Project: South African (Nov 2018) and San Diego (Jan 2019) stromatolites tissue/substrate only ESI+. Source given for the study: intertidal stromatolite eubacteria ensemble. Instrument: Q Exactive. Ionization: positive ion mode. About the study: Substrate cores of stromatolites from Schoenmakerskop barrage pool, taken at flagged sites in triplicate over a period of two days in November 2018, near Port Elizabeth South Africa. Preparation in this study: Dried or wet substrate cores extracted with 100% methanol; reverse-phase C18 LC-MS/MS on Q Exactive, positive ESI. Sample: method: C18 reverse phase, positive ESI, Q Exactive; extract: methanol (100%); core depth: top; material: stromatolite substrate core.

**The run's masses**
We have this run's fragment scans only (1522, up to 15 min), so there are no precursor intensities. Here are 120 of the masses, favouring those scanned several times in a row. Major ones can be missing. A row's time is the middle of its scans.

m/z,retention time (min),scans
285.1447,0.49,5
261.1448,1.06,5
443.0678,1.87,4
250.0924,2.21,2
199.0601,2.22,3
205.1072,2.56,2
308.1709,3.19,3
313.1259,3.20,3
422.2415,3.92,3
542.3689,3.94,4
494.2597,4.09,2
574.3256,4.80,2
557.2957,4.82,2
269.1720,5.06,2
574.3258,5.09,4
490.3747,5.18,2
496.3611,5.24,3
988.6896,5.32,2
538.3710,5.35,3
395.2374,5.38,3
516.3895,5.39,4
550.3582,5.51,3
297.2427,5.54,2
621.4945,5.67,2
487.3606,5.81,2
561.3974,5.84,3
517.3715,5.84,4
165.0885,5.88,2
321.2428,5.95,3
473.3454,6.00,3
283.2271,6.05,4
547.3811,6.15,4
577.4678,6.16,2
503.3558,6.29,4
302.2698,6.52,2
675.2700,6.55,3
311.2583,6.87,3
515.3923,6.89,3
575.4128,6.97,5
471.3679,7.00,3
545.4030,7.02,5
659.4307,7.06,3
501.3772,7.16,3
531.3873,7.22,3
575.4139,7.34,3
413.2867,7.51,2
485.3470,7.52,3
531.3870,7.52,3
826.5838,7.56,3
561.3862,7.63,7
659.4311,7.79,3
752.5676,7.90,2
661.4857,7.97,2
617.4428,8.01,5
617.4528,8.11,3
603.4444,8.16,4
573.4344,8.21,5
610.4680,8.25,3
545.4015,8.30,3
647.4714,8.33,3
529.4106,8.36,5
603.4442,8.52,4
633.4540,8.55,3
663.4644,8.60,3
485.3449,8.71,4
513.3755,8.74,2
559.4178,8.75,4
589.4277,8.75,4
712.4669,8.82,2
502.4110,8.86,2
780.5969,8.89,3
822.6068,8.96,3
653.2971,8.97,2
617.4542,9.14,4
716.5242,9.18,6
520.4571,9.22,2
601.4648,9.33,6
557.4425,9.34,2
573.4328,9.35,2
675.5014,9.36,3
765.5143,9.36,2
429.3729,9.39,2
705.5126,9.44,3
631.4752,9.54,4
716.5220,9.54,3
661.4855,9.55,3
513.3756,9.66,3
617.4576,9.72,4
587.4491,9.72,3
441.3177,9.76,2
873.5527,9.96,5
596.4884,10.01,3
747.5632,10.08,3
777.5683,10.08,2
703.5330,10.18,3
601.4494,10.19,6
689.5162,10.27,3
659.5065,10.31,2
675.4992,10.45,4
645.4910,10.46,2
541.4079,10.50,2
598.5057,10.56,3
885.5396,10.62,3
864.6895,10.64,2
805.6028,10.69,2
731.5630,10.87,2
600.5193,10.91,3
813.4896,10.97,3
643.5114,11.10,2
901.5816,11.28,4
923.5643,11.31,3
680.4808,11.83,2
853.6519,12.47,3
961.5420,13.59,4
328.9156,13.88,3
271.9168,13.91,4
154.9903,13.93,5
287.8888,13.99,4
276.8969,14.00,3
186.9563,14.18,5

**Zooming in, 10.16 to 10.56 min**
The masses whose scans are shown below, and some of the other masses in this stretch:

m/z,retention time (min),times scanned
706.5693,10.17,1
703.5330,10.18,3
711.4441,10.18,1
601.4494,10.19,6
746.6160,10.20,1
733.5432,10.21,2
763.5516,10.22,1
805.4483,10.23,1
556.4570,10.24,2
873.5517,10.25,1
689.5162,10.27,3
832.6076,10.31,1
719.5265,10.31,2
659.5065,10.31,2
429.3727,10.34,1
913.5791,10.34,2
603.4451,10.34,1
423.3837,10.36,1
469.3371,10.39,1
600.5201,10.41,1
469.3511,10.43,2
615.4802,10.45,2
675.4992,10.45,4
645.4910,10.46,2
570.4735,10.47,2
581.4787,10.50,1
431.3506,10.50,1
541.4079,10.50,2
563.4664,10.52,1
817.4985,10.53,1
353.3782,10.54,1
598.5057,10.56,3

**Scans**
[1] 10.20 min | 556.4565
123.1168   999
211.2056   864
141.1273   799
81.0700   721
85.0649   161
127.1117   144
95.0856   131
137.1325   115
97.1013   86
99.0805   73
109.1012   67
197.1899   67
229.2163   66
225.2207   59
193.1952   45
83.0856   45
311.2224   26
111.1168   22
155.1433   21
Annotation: C32H62NO6+; most likely C32H58O6 as [M+NH4]+. No structure assigned.
Fragment ions:
- m/z 81.0700 C6H9+
- m/z 83.0856 C6H11+
- m/z 85.0649 C5H9O+
- m/z 95.0856 C7H11+
- m/z 97.1013 C7H13+
- m/z 99.0805 C6H11O+
- m/z 109.1012 C8H13+
- m/z 123.1168 C9H15+
- m/z 127.1117 C8H15O+
- m/z 137.1325 C10H17+
- m/z 141.1273 C9H17O+
- m/z 193.1952 C14H25+
- m/z 197.1899 C13H25O+
- m/z 211.2056 C14H27O+
- m/z 225.2207 C15H29O+
- m/z 229.2163 C14H29O2+

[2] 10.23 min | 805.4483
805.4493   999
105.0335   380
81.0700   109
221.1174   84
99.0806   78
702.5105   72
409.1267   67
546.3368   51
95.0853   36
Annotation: Small ions: 99.0806 C6H11O+, 95.0853 C7H11+, 81.0700 C6H9+.

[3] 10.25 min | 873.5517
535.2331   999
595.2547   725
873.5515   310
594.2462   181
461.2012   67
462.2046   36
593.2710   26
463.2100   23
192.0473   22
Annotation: C54H73N4O6+; most likely C54H72N4O6 as [M+H]+. No structure assigned.
Fragment ions:
- m/z 461.2012 C34H25N2+
- m/z 535.2331 C32H31N4O4+
- m/z 594.2462 C34H34N4O6+•
- m/z 595.2547 C34H35N4O6+
- m/z 873.5515 C54H73N4O6+ (precursor)

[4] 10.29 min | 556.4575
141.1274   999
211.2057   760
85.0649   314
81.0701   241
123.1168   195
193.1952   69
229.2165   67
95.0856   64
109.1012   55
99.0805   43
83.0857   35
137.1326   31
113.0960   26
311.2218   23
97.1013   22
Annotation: C32H62NO6+; most likely C32H58O6 as [M+NH4]+. No structure assigned.
Fragment ions:
- m/z 81.0701 C6H9+
- m/z 85.0649 C5H9O+
- m/z 95.0856 C7H11+
- m/z 99.0805 C6H11O+
- m/z 109.1012 C8H13+
- m/z 123.1168 C9H15+
- m/z 141.1274 C9H17O+
- m/z 193.1952 C14H25+
- m/z 211.2057 C14H27O+
- m/z 229.2165 C14H29O2+

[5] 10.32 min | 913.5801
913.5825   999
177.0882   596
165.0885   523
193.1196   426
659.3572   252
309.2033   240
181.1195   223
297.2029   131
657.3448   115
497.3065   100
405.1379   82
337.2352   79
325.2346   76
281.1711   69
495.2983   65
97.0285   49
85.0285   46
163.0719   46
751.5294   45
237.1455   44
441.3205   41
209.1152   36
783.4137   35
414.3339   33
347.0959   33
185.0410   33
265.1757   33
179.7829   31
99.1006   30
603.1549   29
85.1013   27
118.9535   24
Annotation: Small ions: 97.0285 C5H5O2+, 85.0285 C4H5O2+.

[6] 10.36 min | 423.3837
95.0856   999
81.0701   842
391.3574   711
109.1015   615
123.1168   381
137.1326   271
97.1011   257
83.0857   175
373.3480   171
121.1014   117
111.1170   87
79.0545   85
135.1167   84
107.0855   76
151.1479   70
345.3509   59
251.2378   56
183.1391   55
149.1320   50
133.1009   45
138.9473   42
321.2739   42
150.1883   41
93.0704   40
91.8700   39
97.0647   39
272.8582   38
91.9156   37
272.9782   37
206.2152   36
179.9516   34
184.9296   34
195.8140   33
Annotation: Ion formula C27H51O3+; adduct and structure open.
Fragment ions:
- m/z 79.0545 C6H7+
- m/z 81.0701 C6H9+
- m/z 83.0857 C6H11+
- m/z 95.0856 C7H11+
- m/z 97.1011 C7H13+
- m/z 107.0855 C8H11+
- m/z 109.1015 C8H13+
- m/z 111.1170 C8H15+
- m/z 121.1014 C9H13+
- m/z 123.1168 C9H15+
- m/z 133.1009 C10H13+
- m/z 135.1167 C10H15+
- m/z 137.1326 C10H17+
- m/z 149.1320 C11H17+
- m/z 151.1479 C11H19+
- m/z 251.2378 C17H31O+ loss of C10H20O2
- m/z 345.3509 C25H45+ loss of C2H6O3
- m/z 373.3480 C26H45O+
- m/z 391.3574 C26H47O2+ loss of CH4O

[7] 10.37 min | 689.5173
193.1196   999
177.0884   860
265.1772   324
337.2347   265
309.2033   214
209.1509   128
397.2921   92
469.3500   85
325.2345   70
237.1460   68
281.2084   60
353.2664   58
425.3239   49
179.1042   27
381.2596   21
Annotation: Candidate ion formulas, none certain: C36H74NaO10+, score 0.13.

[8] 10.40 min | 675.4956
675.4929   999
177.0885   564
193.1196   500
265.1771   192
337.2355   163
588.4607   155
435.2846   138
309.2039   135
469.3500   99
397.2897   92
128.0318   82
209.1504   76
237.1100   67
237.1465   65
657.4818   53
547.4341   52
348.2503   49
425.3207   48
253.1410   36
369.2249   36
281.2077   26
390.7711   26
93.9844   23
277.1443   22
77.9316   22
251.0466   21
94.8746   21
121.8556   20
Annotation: Ion formula probably C37H68N2NaO7+. A better scan would help confirm this.
Fragment ions:
- m/z 128.0318 C3H7NNaO3+
- m/z 177.0885 C9H14NaO2+
- m/z 193.1196 C10H18NaO2+
- m/z 237.1100 C11H18NaO4+
- m/z 237.1465 C12H22NaO3+
- m/z 253.1410 C12H22NaO4+
- m/z 309.2039 C16H30NaO4+
- m/z 337.2355 C18H34NaO4+
- m/z 348.2503 C19H35NNaO3+
- m/z 369.2249 C18H34NaO6+
- m/z 397.2897 C18H41N2O7+
- m/z 425.3207 C20H45N2O7+
- m/z 469.3500 C25H50NaO6+
- m/z 657.4818 C37H66N2NaO6+ loss of H2O
- m/z 675.4929 C37H68N2NaO7+ (precursor)
Chance of each structure for C37H68N2O7 [M+Na]+:
- CC(C)CCCCCCCC=CCCC(=O)OC(CCCCCCCCCCCC(C)C)CC(=O)NCC(=O)NC(CO)C(=O)O: 0.31
- CCCCCC=CCCCCCCCC(=O)OC(CCCCCCCC)CCCCCCCC(=O)NCC(=O)NC(CO)C(=O)O: 0.08
- not listed: 0.61

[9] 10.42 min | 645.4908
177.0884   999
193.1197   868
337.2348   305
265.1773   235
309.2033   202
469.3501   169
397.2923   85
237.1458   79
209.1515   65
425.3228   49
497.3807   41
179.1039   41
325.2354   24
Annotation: No annotation.

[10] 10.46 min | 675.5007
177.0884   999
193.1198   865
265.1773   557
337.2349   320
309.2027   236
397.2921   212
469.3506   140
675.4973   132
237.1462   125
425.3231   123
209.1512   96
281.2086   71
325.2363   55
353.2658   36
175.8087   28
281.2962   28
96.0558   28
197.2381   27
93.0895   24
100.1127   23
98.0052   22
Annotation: No annotation.

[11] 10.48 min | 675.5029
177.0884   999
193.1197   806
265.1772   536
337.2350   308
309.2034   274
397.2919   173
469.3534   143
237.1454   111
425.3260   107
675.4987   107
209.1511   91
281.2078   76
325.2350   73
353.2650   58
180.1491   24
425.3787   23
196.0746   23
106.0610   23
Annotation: Unknown.

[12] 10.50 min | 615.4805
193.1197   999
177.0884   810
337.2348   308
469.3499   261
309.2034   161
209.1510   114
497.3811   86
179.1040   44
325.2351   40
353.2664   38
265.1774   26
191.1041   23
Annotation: Candidate ion formulas, none certain: C33H68NaO8+, score 0.22.

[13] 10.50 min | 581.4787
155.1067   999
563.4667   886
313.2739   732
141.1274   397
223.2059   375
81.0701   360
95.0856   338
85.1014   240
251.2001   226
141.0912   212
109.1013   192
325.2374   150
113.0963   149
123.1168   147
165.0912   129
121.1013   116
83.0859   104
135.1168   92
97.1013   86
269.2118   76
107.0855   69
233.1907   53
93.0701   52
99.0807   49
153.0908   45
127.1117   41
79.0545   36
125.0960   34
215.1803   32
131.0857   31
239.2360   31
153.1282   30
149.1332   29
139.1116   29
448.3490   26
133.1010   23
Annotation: Ion formula probably C35H65O6+.
Fragment ions:
- m/z 81.0701 C6H9+
- m/z 83.0859 C6H11+
- m/z 85.1014 C6H13+
- m/z 93.0701 C7H9+
- m/z 95.0856 C7H11+
- m/z 97.1013 C7H13+
- m/z 99.0807 C6H11O+
- m/z 107.0855 C8H11+
- m/z 109.1013 C8H13+
- m/z 113.0963 C7H13O+
- m/z 121.1013 C9H13+
- m/z 123.1168 C9H15+
- m/z 127.1117 C8H15O+
- m/z 135.1168 C10H15+
- m/z 141.0912 C8H13O2+
- m/z 141.1274 C9H17O+
- m/z 153.0908 C9H13O2+
- m/z 155.1067 C9H15O2+
- m/z 165.0912 C10H13O2+
- m/z 223.2059 C15H27O+
- m/z 233.1907 C16H25O+
- m/z 251.2001 C16H27O2+
- m/z 269.2118 C16H29O3+
- m/z 313.2739 C19H37O3+
- m/z 325.2374 C19H33O4+
- m/z 563.4667 C35H63O5+ loss of H2O

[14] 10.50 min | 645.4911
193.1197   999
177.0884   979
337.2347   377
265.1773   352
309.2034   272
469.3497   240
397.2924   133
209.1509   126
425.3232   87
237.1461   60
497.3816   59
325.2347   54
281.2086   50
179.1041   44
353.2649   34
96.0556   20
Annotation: No confident match or formula.

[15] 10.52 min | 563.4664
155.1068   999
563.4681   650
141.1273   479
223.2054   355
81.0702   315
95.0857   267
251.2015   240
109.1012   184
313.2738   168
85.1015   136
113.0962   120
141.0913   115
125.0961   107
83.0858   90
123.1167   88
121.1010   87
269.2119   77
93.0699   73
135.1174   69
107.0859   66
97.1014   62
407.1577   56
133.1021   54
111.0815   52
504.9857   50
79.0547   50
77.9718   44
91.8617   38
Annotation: Ion formula probably C35H63O5+.
Fragment ions:
- m/z 79.0547 C6H7+
- m/z 81.0702 C6H9+
- m/z 83.0858 C6H11+
- m/z 85.1015 C6H13+
- m/z 93.0699 C7H9+
- m/z 95.0857 C7H11+
- m/z 97.1014 C7H13+
- m/z 107.0859 C8H11+
- m/z 109.1012 C8H13+
- m/z 113.0962 C7H13O+
- m/z 121.1010 C9H13+
- m/z 123.1167 C9H15+
- m/z 125.0961 C8H13O+
- m/z 133.1021 C10H13+
- m/z 135.1174 C10H15+
- m/z 141.0913 C8H13O2+
- m/z 141.1273 C9H17O+
- m/z 155.1068 C9H15O2+
- m/z 223.2054 C15H27O+
- m/z 251.2015 C16H27O2+
- m/z 269.2119 C16H29O3+
- m/z 313.2738 C19H37O3+
- m/z 563.4681 C35H63O5+ (precursor)

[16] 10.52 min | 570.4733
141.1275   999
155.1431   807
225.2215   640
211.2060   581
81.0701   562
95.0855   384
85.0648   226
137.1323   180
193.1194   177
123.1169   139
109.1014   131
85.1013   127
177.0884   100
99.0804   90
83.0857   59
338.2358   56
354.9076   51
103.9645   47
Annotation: Precursor ion composition C33H64NO6+; no structure assigned.
Fragment ions:
- m/z 81.0701 C6H9+
- m/z 83.0857 C6H11+
- m/z 85.0648 C5H9O+
- m/z 85.1013 C6H13+
- m/z 95.0855 C7H11+
- m/z 99.0804 C6H11O+
- m/z 109.1014 C8H13+
- m/z 123.1169 C9H15+
- m/z 137.1323 C10H17+
- m/z 141.1275 C9H17O+
- m/z 155.1431 C10H19O+
- m/z 211.2060 C14H27O+
- m/z 225.2215 C15H29O+

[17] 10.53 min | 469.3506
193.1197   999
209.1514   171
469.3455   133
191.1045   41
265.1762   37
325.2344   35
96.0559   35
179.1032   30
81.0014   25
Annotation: Candidate ion formulas, none certain: C25H50NaO6+, score 0.20.

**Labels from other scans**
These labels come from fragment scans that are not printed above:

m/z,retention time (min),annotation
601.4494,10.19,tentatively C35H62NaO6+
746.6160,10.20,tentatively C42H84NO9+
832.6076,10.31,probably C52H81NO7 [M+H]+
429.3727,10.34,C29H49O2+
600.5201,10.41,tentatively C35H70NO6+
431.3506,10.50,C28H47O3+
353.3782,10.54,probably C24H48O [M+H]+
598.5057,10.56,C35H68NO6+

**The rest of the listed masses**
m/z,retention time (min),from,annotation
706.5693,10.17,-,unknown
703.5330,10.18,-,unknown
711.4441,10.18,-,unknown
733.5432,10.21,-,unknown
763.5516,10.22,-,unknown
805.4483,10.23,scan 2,unknown
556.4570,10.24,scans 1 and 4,probably C32H58O6 [M+NH4]+
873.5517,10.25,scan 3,probably C54H72N4O6 [M+H]+
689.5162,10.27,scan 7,unknown
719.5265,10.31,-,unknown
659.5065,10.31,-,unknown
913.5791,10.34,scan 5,unknown
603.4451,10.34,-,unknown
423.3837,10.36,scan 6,C27H51O3+
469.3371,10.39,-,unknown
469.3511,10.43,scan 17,unknown
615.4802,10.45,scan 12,unknown
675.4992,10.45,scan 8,tentatively C37H68N2NaO7+
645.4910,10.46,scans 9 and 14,unknown
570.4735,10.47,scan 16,C33H64NO6+
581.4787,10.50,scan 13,tentatively C35H65O6+
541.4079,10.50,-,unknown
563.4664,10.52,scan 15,tentatively C35H63O5+
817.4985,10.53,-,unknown